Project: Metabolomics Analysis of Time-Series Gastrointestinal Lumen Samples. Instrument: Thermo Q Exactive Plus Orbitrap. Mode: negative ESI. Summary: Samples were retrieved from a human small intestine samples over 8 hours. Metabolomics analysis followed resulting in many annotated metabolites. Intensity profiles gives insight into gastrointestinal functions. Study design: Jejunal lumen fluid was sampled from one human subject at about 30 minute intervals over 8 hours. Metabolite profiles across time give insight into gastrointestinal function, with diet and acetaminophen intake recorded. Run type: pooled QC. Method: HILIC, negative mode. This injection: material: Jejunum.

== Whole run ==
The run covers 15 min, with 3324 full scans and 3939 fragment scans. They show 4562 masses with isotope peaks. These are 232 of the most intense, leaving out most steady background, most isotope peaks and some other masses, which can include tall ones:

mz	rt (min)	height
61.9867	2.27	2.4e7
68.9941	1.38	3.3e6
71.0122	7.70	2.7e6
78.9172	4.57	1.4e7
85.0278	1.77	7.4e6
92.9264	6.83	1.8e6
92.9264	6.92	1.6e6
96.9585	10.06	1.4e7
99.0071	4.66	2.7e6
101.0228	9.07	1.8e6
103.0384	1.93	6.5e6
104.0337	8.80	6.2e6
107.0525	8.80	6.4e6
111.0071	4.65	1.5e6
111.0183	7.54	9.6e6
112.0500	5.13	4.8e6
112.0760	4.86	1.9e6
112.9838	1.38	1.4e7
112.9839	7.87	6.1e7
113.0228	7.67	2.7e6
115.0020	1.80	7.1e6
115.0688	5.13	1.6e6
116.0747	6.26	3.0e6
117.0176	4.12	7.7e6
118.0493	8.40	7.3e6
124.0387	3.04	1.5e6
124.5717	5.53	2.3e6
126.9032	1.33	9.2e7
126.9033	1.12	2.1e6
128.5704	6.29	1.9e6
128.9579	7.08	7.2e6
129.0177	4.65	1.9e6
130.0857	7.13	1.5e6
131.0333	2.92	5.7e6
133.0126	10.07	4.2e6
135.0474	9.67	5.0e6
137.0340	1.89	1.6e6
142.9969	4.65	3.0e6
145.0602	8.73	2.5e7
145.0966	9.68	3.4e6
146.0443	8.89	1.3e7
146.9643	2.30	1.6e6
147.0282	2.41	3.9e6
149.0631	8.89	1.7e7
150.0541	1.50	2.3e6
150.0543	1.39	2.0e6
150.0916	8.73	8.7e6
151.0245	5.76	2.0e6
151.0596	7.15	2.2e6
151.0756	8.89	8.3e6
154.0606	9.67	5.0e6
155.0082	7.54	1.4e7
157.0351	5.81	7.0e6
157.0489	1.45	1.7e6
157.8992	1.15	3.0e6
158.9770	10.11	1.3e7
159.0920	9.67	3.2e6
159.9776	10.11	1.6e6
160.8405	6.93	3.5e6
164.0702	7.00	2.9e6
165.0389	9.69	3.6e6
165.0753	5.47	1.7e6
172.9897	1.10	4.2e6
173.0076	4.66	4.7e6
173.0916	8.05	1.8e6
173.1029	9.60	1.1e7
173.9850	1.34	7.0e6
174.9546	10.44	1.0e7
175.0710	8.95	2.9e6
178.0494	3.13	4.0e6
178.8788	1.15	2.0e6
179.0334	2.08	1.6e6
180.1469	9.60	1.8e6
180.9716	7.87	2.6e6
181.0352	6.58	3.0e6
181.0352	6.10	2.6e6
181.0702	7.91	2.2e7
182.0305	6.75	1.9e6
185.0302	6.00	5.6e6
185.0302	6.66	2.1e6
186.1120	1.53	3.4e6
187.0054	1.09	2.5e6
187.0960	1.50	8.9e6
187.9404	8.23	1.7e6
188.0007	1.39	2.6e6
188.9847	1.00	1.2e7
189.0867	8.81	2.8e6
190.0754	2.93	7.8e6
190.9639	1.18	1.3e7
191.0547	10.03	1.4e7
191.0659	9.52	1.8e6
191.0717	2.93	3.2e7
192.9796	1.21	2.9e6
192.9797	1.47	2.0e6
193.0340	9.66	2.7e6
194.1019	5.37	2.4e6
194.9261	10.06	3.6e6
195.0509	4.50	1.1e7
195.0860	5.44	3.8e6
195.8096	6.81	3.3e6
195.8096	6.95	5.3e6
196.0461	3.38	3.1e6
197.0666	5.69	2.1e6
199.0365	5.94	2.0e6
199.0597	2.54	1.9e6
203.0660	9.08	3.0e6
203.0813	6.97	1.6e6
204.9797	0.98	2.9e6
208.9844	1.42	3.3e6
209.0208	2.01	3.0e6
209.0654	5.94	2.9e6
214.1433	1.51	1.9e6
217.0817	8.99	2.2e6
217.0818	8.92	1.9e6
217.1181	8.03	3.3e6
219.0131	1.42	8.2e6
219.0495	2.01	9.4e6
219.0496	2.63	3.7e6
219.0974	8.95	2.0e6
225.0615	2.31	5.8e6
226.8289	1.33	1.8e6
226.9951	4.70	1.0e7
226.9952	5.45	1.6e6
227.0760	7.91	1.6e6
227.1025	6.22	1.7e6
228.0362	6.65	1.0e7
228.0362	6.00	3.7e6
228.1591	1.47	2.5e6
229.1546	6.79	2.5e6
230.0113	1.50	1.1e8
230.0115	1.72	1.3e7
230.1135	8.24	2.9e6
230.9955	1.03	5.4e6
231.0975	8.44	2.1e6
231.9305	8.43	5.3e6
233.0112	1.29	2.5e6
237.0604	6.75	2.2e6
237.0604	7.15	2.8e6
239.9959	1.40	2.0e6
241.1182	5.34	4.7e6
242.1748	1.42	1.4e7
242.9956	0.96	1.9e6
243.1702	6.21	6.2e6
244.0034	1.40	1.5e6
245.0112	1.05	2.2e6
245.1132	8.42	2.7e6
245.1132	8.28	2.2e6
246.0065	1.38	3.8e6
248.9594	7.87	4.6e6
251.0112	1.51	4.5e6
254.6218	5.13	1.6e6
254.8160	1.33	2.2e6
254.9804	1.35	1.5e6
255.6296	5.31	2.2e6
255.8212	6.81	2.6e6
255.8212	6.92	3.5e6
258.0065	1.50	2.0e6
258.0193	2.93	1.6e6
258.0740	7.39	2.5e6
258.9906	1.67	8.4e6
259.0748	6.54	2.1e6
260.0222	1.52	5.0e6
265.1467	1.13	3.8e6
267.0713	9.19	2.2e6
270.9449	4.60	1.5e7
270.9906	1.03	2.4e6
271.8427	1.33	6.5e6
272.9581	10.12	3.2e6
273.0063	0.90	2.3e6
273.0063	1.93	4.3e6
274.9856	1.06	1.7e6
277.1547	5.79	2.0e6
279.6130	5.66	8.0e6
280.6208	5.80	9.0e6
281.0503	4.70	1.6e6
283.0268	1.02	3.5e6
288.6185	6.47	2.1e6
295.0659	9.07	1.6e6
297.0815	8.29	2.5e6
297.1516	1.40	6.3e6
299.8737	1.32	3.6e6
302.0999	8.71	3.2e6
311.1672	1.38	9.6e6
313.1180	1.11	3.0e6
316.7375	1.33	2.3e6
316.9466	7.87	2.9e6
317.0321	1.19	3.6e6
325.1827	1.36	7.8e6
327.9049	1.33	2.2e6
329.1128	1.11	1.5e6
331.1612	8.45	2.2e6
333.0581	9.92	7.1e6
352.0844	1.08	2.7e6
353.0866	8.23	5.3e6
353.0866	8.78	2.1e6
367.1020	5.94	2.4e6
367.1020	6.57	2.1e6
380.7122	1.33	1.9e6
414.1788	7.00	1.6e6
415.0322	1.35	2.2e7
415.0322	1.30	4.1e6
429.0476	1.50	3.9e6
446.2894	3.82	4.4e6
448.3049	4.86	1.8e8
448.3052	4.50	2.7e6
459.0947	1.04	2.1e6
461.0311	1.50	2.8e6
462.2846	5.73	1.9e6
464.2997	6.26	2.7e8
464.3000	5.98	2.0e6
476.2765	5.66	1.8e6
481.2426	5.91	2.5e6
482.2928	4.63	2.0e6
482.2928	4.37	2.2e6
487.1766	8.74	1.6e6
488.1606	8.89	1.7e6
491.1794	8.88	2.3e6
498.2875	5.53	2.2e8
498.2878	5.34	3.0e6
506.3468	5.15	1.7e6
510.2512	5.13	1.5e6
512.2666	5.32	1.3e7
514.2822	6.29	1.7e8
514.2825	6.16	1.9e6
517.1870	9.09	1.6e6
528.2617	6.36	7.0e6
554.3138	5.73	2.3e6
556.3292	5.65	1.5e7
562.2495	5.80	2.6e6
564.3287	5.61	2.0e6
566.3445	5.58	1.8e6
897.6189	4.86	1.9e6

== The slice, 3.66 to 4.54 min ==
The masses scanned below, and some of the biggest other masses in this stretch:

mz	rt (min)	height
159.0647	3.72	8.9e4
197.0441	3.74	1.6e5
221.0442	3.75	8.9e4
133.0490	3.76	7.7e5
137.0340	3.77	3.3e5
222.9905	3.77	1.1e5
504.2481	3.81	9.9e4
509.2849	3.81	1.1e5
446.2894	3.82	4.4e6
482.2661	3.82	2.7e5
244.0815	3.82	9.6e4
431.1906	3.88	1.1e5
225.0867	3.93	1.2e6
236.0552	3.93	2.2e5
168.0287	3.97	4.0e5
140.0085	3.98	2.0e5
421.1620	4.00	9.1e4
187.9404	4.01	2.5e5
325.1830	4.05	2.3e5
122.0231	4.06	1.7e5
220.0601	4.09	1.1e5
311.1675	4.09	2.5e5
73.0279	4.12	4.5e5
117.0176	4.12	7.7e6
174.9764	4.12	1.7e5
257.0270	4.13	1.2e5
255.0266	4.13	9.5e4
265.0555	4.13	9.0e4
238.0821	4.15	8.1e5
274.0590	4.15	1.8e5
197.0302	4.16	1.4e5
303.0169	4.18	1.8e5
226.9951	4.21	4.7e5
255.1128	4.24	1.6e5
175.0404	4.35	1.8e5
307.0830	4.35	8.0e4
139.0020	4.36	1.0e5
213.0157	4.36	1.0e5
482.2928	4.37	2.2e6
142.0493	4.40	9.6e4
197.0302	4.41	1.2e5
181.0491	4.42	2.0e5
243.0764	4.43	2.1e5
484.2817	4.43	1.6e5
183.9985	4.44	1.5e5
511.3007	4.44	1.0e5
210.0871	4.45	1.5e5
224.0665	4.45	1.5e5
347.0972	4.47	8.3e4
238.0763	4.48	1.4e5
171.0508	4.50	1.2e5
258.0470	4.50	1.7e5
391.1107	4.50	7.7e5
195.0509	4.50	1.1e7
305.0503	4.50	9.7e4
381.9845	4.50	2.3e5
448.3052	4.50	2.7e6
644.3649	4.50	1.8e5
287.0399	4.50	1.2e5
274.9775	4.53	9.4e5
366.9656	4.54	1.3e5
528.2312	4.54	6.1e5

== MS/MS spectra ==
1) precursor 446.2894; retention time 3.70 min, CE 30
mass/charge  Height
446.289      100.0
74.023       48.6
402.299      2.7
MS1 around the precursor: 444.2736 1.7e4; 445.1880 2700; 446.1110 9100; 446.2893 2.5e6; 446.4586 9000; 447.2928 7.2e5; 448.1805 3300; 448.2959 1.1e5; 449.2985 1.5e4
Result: Ion formula probably C26H40NO5-.
Chance of each structure for C26H41NO5 [M-H]-: 7-oxo-glycolithocholate, CC(CCC(=O)NCC(=O)O)C1CCC2C3C(=O)CC4CC(O)CCC4(C)C3CCC12C, p=0.21 | CC(CCC(=O)NCC(=O)O)C1CCC2C3CCC4CC(=O)CCC4(C)C3CC(O)C12C (in silico), p=0.04 | other, p=0.75
Peak assignments: 74.023 C2H4NO2- | 402.299 C25H40NO3- loss of CO2 | 446.289 C26H40NO5- (precursor)

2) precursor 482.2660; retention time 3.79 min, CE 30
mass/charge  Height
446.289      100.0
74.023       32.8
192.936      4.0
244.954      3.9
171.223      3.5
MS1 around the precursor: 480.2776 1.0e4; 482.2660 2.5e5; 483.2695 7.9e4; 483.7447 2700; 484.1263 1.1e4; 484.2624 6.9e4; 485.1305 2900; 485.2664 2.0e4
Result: Elutes with scan 1, and the two masses fit one molecule, C26H41NO5, as [M-H]- there and [M+Cl]- here. The ion is then C26H41ClNO5-.
Chance of each structure for C26H41NO5 [M+Cl]-: 7-oxo-glycolithocholate, CC(CCC(=O)NCC(=O)O)C1CCC2C3C(=O)CC4CC(O)CCC4(C)C3CCC12C, p=0.19 | other, p=0.81
Peak assignments: 74.023 C2H4NO2- | 446.289 C26H40NO5- loss of HCl

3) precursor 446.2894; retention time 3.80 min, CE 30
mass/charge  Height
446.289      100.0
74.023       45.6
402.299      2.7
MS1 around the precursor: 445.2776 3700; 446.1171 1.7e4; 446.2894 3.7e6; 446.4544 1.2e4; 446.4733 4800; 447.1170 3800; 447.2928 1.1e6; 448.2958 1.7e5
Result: Ion formula probably C26H40NO5-.
Chance of each structure for C26H41NO5 [M-H]-: 7-oxo-glycolithocholate, CC(CCC(=O)NCC(=O)O)C1CCC2C3C(=O)CC4CC(O)CCC4(C)C3CCC12C, p=0.21 | CC(CCC(=O)NCC(=O)O)C1CCC2C3CCC4CC(=O)CCC4(C)C3CC(O)C12C (in silico), p=0.04 | other, p=0.75
Peak assignments: 74.023 C2H4NO2- | 402.299 C25H40NO3- loss of CO2 | 446.289 C26H40NO5- (precursor)

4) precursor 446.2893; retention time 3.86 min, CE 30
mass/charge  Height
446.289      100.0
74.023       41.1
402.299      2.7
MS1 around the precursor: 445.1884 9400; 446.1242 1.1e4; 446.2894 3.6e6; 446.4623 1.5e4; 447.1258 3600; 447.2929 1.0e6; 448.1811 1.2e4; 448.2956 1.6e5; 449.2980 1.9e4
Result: Ion formula probably C26H40NO5-.
Chance of each structure for C26H41NO5 [M-H]-: 7-oxo-glycolithocholate, CC(CCC(=O)NCC(=O)O)C1CCC2C3C(=O)CC4CC(O)CCC4(C)C3CCC12C, p=0.21 | CC(CCC(=O)NCC(=O)O)C1CCC2C3CCC4CC(=O)CCC4(C)C3CC(O)C12C (in silico), p=0.04 | other, p=0.75
Peak assignments: 74.023 C2H4NO2- | 402.299 C25H40NO3- loss of CO2 | 446.289 C26H40NO5- (precursor)

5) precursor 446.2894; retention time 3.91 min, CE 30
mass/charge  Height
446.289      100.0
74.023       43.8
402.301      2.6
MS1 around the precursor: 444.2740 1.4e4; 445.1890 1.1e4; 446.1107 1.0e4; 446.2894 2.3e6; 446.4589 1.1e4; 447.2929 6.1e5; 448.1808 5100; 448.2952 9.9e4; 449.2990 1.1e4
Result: Ion formula probably C26H40NO5-.
Chance of each structure for C26H41NO5 [M-H]-: 7-oxo-glycolithocholate, CC(CCC(=O)NCC(=O)O)C1CCC2C3C(=O)CC4CC(O)CCC4(C)C3CCC12C, p=0.21 | CC(CCC(=O)NCC(=O)O)C1CCC2C3CCC4CC(=O)CCC4(C)C3CC(O)C12C (in silico), p=0.04 | other, p=0.75
Peak assignments: 74.023 C2H4NO2- | 402.301 C25H40NO3- loss of CO2 | 446.289 C26H40NO5- (precursor)

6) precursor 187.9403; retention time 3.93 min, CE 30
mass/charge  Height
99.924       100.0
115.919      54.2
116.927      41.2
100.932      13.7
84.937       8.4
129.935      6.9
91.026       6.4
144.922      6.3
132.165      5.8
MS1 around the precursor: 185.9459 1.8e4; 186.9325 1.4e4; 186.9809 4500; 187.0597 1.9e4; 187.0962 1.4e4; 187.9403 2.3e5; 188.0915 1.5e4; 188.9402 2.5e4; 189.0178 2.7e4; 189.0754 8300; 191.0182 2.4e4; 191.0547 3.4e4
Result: Reads as inorganic or metal-containing ion.

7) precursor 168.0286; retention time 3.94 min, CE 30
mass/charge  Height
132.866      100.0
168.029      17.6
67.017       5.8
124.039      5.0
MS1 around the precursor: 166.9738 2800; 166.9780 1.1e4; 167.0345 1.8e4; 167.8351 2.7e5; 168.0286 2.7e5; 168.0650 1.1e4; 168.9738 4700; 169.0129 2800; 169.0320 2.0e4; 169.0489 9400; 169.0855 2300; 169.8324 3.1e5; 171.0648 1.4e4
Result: Ion formula C7H6NO4-; adduct and structure open. Much of the strong signal is not assigned to this ion. The spectrum may be mixed.

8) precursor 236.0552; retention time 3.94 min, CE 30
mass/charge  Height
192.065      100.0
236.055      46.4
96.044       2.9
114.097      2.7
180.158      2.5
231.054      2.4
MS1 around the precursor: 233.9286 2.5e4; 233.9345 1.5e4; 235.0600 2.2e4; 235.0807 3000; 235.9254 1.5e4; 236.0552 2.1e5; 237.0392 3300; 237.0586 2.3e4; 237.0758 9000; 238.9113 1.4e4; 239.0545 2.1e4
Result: C11H10NO5-; most likely C11H11NO5 as [M-H]-. No structure assigned.
Peak assignments: 192.065 C10H10NO3- loss of CO2 | 236.055 C11H10NO5- (precursor)

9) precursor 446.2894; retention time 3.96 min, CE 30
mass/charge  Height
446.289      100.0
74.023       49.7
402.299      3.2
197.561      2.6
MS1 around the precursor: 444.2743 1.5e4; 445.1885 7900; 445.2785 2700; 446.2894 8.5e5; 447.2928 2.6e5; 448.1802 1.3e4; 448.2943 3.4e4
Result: Ion formula probably C26H40NO5-.
Chance of each structure for C26H41NO5 [M-H]-: 7-oxo-glycolithocholate, CC(CCC(=O)NCC(=O)O)C1CCC2C3C(=O)CC4CC(O)CCC4(C)C3CCC12C, p=0.21 | CC(CCC(=O)NCC(=O)O)C1CCC2C3CCC4CC(=O)CCC4(C)C3CC(O)C12C (in silico), p=0.04 | other, p=0.75
Peak assignments: 74.023 C2H4NO2- | 402.299 C25H40NO3- loss of CO2 | 446.289 C26H40NO5- (precursor)

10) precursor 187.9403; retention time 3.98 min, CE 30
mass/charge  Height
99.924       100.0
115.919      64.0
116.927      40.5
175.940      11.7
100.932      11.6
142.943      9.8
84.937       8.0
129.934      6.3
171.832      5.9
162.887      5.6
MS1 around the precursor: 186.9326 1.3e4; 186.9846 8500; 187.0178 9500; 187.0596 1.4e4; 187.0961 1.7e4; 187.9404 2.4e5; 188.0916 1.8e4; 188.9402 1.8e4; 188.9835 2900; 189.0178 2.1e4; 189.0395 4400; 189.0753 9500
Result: Reads as inorganic or metal-containing ion.

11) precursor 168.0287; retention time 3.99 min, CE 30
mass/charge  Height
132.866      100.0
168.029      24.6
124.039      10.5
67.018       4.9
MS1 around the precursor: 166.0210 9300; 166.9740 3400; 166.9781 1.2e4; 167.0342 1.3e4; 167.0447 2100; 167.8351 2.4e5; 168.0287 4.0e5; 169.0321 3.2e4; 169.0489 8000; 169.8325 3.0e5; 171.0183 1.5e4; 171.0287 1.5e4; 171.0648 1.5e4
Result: Ion formula C7H6NO4-; adduct and structure open. Much of the strong signal is not assigned to this ion.

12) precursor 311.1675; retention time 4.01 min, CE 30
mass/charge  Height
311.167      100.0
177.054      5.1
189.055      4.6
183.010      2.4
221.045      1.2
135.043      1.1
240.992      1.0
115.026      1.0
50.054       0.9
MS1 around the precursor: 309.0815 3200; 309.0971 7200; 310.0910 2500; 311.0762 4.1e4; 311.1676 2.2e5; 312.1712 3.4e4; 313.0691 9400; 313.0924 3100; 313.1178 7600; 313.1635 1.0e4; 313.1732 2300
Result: C17H27O3S-; most likely C17H28O3S as [M-H]-. No structure assigned.

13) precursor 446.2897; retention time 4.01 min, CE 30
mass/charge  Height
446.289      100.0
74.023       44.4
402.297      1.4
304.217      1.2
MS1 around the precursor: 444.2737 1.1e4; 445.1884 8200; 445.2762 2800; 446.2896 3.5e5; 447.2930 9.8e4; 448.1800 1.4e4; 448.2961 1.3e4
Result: C26H40NO5-; most likely C26H41NO5 as [M-H]-. No structure assigned. This scan alone may not settle the call.
Chance of each structure for C26H41NO5 [M-H]-: 7-oxo-glycolithocholate, CC(CCC(=O)NCC(=O)O)C1CCC2C3C(=O)CC4CC(O)CCC4(C)C3CCC12C, p=0.13 | CC(CCC(=O)NCC(=O)O)C1CCC2C3C(O)CC4CC(=O)CCC4(C)C3CCC12C (in silico), p=0.06 | CC(CCC(=O)NCC(=O)O)C1CCC2C3CCC4CC(O)CCC4(C)C3CC(=O)C12C (in silico), p=0.03 | other, p=0.78
Peak assignments: 74.023 C2H4NO2- | 446.289 C26H40NO5- (precursor)

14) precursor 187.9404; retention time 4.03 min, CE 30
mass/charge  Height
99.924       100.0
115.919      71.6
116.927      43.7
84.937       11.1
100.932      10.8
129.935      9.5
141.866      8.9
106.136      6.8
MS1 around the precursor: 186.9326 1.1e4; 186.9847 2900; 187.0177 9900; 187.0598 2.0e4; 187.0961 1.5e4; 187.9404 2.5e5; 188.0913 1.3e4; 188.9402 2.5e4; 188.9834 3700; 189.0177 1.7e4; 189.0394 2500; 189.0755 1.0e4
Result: Reads as inorganic or metal-containing ion.

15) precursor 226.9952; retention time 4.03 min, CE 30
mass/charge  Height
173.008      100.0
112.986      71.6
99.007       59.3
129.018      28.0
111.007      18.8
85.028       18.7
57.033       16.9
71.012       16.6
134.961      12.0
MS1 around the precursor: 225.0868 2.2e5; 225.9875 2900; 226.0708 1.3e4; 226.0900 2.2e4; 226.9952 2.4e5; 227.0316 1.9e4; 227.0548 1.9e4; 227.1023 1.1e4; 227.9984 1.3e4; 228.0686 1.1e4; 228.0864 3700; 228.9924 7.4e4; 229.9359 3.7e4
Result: C6H8ClO7-; most likely C6H9ClO7 as [M-H]-. No structure assigned.
Chance of each structure: O=C1OC(C(O)CO)C2(O)OC12O as [M+Cl]-, p=0.08 | 5-[(1S)-1,2-dihydroxyethyl]-4-hydroperoxyoxolane-2,3-dione, O=C1OC(C(O)CO)C(OO)C1=O as [M+Cl]-, p=0.07 | 5-[(1S)-1,2-dihydroxyethyl]-3,3-dihydroxyoxolane-2,4-dione, O=C1OC(C(O)CO)C(=O)C1(O)O as [M+Cl]-, p=0.06 | O=C(O)C(O)C(O)C(Cl)C(O)C(=O)O as [M-H]- (in silico), p=0.04 | other, p=0.75
Peak assignments: 57.033 C3H5O- | 71.012 C3H3O2- | 85.028 C4H5O2- | 99.007 C4H3O3- | 111.007 C5H3O3- | 112.986 C4HO4- | 129.018 C5H5O4- loss of CH3ClO3 | 173.008 C6H5O6-

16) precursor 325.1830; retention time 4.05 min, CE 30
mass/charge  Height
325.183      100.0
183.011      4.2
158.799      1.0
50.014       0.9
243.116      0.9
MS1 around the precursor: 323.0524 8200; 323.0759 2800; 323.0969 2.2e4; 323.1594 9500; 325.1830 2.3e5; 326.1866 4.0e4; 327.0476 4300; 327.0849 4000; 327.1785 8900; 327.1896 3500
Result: Ion formula probably C18H29O3S-.
Peak assignments: 183.011 C8H7O3S- | 243.116 C16H19S- | 325.183 C18H29O3S- (precursor)

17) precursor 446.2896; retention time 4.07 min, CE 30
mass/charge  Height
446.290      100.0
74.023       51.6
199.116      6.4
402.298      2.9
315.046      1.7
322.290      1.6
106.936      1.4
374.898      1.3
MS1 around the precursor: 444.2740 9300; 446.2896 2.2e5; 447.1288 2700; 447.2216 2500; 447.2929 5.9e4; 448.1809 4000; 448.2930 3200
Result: C26H40NO5-; most likely C26H41NO5 as [M-H]-. No structure assigned.
Chance of each structure for C26H41NO5 [M-H]-: 7-oxo-glycolithocholate, CC(CCC(=O)NCC(=O)O)C1CCC2C3C(=O)CC4CC(O)CCC4(C)C3CCC12C, p=0.12 | CC(CCC(=O)NCC(=O)O)C1CCC2C3C(O)CC4CC(=O)CCC4(C)C3CCC12C (in silico), p=0.04 | other, p=0.84
Peak assignments: 74.023 C2H4NO2- | 402.298 C25H40NO3- loss of CO2 | 446.290 C26H40NO5- (precursor)

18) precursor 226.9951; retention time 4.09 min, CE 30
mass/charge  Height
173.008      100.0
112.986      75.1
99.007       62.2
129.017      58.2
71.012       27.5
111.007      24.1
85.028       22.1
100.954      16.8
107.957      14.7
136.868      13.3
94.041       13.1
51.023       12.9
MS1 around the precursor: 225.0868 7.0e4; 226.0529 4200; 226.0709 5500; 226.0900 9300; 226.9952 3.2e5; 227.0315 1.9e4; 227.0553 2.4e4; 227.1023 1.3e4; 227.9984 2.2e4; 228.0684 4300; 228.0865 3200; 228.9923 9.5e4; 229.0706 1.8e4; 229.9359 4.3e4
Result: C6H8ClO7-; most likely C6H9ClO7 as [M-H]-. No structure assigned.
Chance of each structure: O=C1OC(C(O)CO)C2(O)OC12O as [M+Cl]-, p=0.08 | 5-[(1S)-1,2-dihydroxyethyl]-4-hydroperoxyoxolane-2,3-dione, O=C1OC(C(O)CO)C(OO)C1=O as [M+Cl]-, p=0.07 | 5-[(1S)-1,2-dihydroxyethyl]-3,3-dihydroxyoxolane-2,4-dione, O=C1OC(C(O)CO)C(=O)C1(O)O as [M+Cl]-, p=0.06 | O=C(O)C(O)C(O)C(Cl)C(O)C(=O)O as [M-H]- (in silico), p=0.04 | other, p=0.75
Peak assignments: 51.023 C4H3- | 71.012 C3H3O2- | 85.028 C4H5O2- | 99.007 C4H3O3- | 111.007 C5H3O3- | 112.986 C4HO4- | 129.017 C5H5O4- loss of CH3ClO3 | 173.008 C6H5O6-

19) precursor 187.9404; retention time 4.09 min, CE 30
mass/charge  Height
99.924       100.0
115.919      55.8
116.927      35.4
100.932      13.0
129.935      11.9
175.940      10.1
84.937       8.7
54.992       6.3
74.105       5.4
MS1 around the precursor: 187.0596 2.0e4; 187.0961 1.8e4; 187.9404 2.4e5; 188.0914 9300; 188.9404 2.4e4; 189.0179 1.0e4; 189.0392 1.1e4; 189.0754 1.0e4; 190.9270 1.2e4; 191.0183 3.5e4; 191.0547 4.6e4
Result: Reads as inorganic or metal-containing ion.

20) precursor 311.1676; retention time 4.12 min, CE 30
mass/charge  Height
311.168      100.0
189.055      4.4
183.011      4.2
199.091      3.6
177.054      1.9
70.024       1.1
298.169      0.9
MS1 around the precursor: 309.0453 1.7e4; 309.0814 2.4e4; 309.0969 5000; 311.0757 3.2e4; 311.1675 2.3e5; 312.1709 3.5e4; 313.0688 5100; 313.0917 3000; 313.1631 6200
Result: Ion formula C17H27O3S-; adduct and structure open. This scan alone may not settle the call.

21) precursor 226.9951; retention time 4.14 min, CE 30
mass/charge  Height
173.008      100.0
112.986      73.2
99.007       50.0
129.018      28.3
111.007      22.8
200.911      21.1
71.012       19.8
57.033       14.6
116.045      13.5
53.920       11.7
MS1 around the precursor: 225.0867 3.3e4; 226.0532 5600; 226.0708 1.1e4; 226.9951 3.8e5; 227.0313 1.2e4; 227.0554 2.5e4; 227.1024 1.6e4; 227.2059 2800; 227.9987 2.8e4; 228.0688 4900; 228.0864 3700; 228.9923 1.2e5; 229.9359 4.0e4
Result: C6H8ClO7-; most likely C6H9ClO7 as [M-H]-. No structure assigned.
Chance of each structure: O=C1OC(C(O)CO)C2(O)OC12O as [M+Cl]-, p=0.08 | 5-[(1S)-1,2-dihydroxyethyl]-4-hydroperoxyoxolane-2,3-dione, O=C1OC(C(O)CO)C(OO)C1=O as [M+Cl]-, p=0.07 | 5-[(1S)-1,2-dihydroxyethyl]-3,3-dihydroxyoxolane-2,4-dione, O=C1OC(C(O)CO)C(=O)C1(O)O as [M+Cl]-, p=0.06 | O=C(O)C(O)C(O)C(Cl)C(O)C(=O)O as [M-H]- (in silico), p=0.04 | other, p=0.75
Peak assignments: 57.033 C3H5O- | 71.012 C3H3O2- | 99.007 C4H3O3- | 111.007 C5H3O3- | 112.986 C4HO4- | 129.018 C5H5O4- loss of CH3ClO3 | 173.008 C6H5O6-

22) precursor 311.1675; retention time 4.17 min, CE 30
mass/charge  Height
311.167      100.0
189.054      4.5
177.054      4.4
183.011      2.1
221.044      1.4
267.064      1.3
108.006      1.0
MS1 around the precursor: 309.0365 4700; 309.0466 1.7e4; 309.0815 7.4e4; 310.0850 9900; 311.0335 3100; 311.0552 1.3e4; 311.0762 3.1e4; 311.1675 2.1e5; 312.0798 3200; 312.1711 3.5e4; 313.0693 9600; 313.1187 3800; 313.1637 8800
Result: C17H27O3S-; most likely C17H28O3S as [M-H]-. No structure assigned.

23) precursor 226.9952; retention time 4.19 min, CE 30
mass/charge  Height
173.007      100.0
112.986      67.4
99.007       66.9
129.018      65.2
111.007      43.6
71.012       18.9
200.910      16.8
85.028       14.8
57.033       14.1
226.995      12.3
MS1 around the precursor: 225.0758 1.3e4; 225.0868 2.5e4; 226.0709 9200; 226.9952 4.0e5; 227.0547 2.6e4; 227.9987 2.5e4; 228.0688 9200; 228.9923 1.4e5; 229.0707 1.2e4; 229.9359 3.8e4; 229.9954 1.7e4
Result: C6H8ClO7-; most likely C6H9ClO7 as [M-H]-. No structure assigned.
Chance of each structure: O=C1OC(C(O)CO)C2(O)OC12O as [M+Cl]-, p=0.08 | 5-[(1S)-1,2-dihydroxyethyl]-4-hydroperoxyoxolane-2,3-dione, O=C1OC(C(O)CO)C(OO)C1=O as [M+Cl]-, p=0.07 | 5-[(1S)-1,2-dihydroxyethyl]-3,3-dihydroxyoxolane-2,4-dione, O=C1OC(C(O)CO)C(=O)C1(O)O as [M+Cl]-, p=0.06 | O=C(O)C(O)C(O)C(Cl)C(O)C(=O)O as [M-H]- (in silico), p=0.04 | other, p=0.75
Peak assignments: 57.033 C3H5O- | 71.012 C3H3O2- | 85.028 C4H5O2- | 99.007 C4H3O3- | 111.007 C5H3O3- | 112.986 C4HO4- | 129.018 C5H5O4- loss of CH3ClO3 | 173.007 C6H5O6- | 226.995 C6H8ClO7- (precursor)

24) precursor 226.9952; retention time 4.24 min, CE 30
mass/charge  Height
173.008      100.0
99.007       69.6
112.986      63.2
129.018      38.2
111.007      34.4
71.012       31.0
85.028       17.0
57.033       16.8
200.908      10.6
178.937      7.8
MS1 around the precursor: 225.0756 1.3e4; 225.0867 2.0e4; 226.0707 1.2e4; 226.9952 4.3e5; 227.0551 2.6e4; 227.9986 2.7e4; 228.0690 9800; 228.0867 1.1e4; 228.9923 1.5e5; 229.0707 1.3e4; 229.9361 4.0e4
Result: C6H8ClO7-; most likely C6H9ClO7 as [M-H]-. No structure assigned.
Chance of each structure: O=C1OC(C(O)CO)C2(O)OC12O as [M+Cl]-, p=0.08 | 5-[(1S)-1,2-dihydroxyethyl]-4-hydroperoxyoxolane-2,3-dione, O=C1OC(C(O)CO)C(OO)C1=O as [M+Cl]-, p=0.07 | 5-[(1S)-1,2-dihydroxyethyl]-3,3-dihydroxyoxolane-2,4-dione, O=C1OC(C(O)CO)C(=O)C1(O)O as [M+Cl]-, p=0.06 | O=C(O)C(O)C(O)C(Cl)C(O)C(=O)O as [M-H]- (in silico), p=0.04 | other, p=0.75
Peak assignments: 57.033 C3H5O- | 71.012 C3H3O2- | 85.028 C4H5O2- | 99.007 C4H3O3- | 111.007 C5H3O3- | 112.986 C4HO4- | 129.018 C5H5O4- loss of CH3ClO3 | 173.008 C6H5O6- | 178.937 C4ClO6-

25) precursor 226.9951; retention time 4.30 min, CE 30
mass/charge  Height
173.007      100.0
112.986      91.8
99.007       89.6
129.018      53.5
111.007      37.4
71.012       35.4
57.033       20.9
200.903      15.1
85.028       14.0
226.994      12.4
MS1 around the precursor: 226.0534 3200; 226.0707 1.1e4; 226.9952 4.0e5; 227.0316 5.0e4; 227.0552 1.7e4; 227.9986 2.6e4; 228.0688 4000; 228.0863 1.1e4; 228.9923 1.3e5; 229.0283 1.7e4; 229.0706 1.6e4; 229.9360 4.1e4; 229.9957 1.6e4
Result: C6H8ClO7-; most likely C6H9ClO7 as [M-H]-. No structure assigned.
Chance of each structure: O=C1OC(C(O)CO)C2(O)OC12O as [M+Cl]-, p=0.08 | 5-[(1S)-1,2-dihydroxyethyl]-4-hydroperoxyoxolane-2,3-dione, O=C1OC(C(O)CO)C(OO)C1=O as [M+Cl]-, p=0.07 | 5-[(1S)-1,2-dihydroxyethyl]-3,3-dihydroxyoxolane-2,4-dione, O=C1OC(C(O)CO)C(=O)C1(O)O as [M+Cl]-, p=0.06 | O=C(O)C(O)C(O)C(Cl)C(O)C(=O)O as [M-H]- (in silico), p=0.04 | other, p=0.75
Peak assignments: 57.033 C3H5O- | 71.012 C3H3O2- | 85.028 C4H5O2- | 99.007 C4H3O3- | 111.007 C5H3O3- | 112.986 C4HO4- | 129.018 C5H5O4- loss of CH3ClO3 | 173.007 C6H5O6- | 226.994 C6H8ClO7- (precursor)

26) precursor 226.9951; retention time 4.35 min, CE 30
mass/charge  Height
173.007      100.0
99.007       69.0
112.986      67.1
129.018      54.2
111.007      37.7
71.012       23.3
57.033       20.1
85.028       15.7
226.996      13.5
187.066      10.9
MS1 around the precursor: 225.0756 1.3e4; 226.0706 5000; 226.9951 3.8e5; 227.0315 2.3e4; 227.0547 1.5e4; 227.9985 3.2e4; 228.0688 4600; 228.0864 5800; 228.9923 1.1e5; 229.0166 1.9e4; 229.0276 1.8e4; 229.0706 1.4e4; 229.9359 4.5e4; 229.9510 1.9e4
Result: C6H8ClO7-; most likely C6H9ClO7 as [M-H]-. No structure assigned.
Chance of each structure: O=C1OC(C(O)CO)C2(O)OC12O as [M+Cl]-, p=0.08 | 5-[(1S)-1,2-dihydroxyethyl]-4-hydroperoxyoxolane-2,3-dione, O=C1OC(C(O)CO)C(OO)C1=O as [M+Cl]-, p=0.07 | 5-[(1S)-1,2-dihydroxyethyl]-3,3-dihydroxyoxolane-2,4-dione, O=C1OC(C(O)CO)C(=O)C1(O)O as [M+Cl]-, p=0.06 | O=C(O)C(O)C(O)C(Cl)C(O)C(=O)O as [M-H]- (in silico), p=0.04 | other, p=0.75
Peak assignments: 57.033 C3H5O- | 71.012 C3H3O2- | 85.028 C4H5O2- | 99.007 C4H3O3- | 111.007 C5H3O3- | 112.986 C4HO4- | 129.018 C5H5O4- loss of CH3ClO3 | 173.007 C6H5O6- | 226.996 C6H8ClO7- (precursor)

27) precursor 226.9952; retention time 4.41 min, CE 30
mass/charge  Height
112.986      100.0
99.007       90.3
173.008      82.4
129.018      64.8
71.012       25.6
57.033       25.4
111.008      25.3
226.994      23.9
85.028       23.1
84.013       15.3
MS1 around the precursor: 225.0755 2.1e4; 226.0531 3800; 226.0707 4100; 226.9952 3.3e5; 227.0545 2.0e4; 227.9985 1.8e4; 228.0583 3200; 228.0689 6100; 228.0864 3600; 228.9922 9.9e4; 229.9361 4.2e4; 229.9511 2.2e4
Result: C6H8ClO7-; most likely C6H9ClO7 as [M-H]-. No structure assigned.
Chance of each structure: O=C1OC(C(O)CO)C2(O)OC12O as [M+Cl]-, p=0.08 | 5-[(1S)-1,2-dihydroxyethyl]-4-hydroperoxyoxolane-2,3-dione, O=C1OC(C(O)CO)C(OO)C1=O as [M+Cl]-, p=0.07 | 5-[(1S)-1,2-dihydroxyethyl]-3,3-dihydroxyoxolane-2,4-dione, O=C1OC(C(O)CO)C(=O)C1(O)O as [M+Cl]-, p=0.06 | O=C(O)C(O)C(O)C(Cl)C(O)C(=O)O as [M-H]- (in silico), p=0.04 | other, p=0.75
Peak assignments: 57.033 C3H5O- | 71.012 C3H3O2- | 85.028 C4H5O2- | 99.007 C4H3O3- | 111.008 C5H3O3- | 112.986 C4HO4- | 129.018 C5H5O4- loss of CH3ClO3 | 173.008 C6H5O6- | 226.994 C6H8ClO7- (precursor)

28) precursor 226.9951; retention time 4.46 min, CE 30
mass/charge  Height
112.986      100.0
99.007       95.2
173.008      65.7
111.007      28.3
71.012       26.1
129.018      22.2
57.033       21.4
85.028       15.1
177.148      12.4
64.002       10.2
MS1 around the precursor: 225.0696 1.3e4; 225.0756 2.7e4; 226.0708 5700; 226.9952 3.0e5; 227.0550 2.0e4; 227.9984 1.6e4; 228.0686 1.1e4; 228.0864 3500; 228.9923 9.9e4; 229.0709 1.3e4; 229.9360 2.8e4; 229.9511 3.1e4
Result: C6H8ClO7-; most likely C6H9ClO7 as [M-H]-. No structure assigned.
Chance of each structure: O=C1OC(C(O)CO)C2(O)OC12O as [M+Cl]-, p=0.08 | 5-[(1S)-1,2-dihydroxyethyl]-4-hydroperoxyoxolane-2,3-dione, O=C1OC(C(O)CO)C(OO)C1=O as [M+Cl]-, p=0.07 | 5-[(1S)-1,2-dihydroxyethyl]-3,3-dihydroxyoxolane-2,4-dione, O=C1OC(C(O)CO)C(=O)C1(O)O as [M+Cl]-, p=0.06 | O=C(O)C(O)C(O)C(Cl)C(O)C(=O)O as [M-H]- (in silico), p=0.04 | other, p=0.75
Peak assignments: 57.033 C3H5O- | 71.012 C3H3O2- | 85.028 C4H5O2- | 99.007 C4H3O3- | 111.007 C5H3O3- | 112.986 C4HO4- | 129.018 C5H5O4- loss of CH3ClO3 | 173.008 C6H5O6-

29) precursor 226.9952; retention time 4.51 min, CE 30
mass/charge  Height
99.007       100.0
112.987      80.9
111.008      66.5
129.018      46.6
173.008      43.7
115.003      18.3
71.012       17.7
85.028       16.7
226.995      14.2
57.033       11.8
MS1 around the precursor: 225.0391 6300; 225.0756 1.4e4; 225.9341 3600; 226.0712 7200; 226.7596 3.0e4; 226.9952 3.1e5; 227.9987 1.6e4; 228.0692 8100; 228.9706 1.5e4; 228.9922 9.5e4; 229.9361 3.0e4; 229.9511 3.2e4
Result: C6H8ClO7-; most likely C6H9ClO7 as [M-H]-. No structure assigned.
Chance of each structure: O=C1OC(C(O)CO)C2(O)OC12O as [M+Cl]-, p=0.08 | 5-[(1S)-1,2-dihydroxyethyl]-4-hydroperoxyoxolane-2,3-dione, O=C1OC(C(O)CO)C(OO)C1=O as [M+Cl]-, p=0.07 | 5-[(1S)-1,2-dihydroxyethyl]-3,3-dihydroxyoxolane-2,4-dione, O=C1OC(C(O)CO)C(=O)C1(O)O as [M+Cl]-, p=0.06 | O=C(O)C(O)C(O)C(Cl)C(O)C(=O)O as [M-H]- (in silico), p=0.04 | other, p=0.75
Peak assignments: 57.033 C3H5O- | 71.012 C3H3O2- | 85.028 C4H5O2- | 99.007 C4H3O3- | 111.008 C5H3O3- | 112.987 C4HO4- | 115.003 C4H3O4- | 129.018 C5H5O4- loss of CH3ClO3 | 173.008 C6H5O6- | 226.995 C6H8ClO7- (precursor)

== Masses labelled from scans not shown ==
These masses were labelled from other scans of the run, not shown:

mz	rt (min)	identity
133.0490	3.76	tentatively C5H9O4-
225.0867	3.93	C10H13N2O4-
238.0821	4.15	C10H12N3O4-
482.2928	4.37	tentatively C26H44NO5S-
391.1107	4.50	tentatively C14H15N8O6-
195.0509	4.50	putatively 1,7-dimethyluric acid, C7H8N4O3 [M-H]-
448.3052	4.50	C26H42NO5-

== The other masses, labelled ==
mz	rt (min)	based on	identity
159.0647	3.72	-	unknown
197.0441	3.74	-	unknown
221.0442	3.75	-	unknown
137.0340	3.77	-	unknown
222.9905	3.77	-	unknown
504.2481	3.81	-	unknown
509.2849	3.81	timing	probably [M+NO3]- of the molecule that gives 446.2894 (C26H41NO5)
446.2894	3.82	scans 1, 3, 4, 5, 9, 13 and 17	probably C26H41NO5 [M-H]-
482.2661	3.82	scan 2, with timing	probably [M+Cl]- of the molecule that gives 446.2894 (C26H41NO5)
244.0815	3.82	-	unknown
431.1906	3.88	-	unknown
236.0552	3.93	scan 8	probably C11H11NO5 [M-H]-
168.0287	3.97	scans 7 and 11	probably C7H6NO4- (the spectrum may be mixed)
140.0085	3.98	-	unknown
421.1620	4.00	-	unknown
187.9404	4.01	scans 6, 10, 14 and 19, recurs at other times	probably an inorganic or metal-containing ion (perhaps background, or a peak's tail)
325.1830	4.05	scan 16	tentatively C18H29O3S-
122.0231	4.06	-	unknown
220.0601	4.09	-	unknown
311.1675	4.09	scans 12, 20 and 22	probably C17H28O3S [M-H]-
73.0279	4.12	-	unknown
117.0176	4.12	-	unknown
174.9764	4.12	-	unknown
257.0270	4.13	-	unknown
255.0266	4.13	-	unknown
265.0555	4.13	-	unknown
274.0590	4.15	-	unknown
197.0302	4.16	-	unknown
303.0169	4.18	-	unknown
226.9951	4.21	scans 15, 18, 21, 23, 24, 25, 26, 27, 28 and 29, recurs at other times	probably C6H9ClO7 [M-H]- (perhaps background, or a peak's tail)
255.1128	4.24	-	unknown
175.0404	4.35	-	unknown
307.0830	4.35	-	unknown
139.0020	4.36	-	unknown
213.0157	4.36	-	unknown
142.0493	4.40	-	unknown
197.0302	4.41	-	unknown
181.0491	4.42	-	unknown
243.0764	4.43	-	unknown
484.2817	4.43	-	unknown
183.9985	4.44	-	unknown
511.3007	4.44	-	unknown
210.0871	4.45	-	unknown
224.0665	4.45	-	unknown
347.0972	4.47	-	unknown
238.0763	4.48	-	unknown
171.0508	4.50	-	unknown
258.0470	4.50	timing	probably [M+NO3]- of the molecule that gives 195.0509 (putatively 1,7-dimethyluric acid)
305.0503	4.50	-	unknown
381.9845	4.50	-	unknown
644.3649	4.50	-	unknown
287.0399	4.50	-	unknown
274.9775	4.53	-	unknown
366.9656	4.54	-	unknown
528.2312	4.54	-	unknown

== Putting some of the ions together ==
- At 3.82 min, 3 masses probably come from one molecule, C26H41NO5: 446.2894 [M-H]-, 482.2661 [M+Cl]- and 509.2849 [M+NO3]-.
- At 4.50 min, 2 masses probably come from one molecule, putatively 1,7-dimethyluric acid (C7H8N4O3): 195.0509 [M-H]- and 258.0470 [M+NO3]-.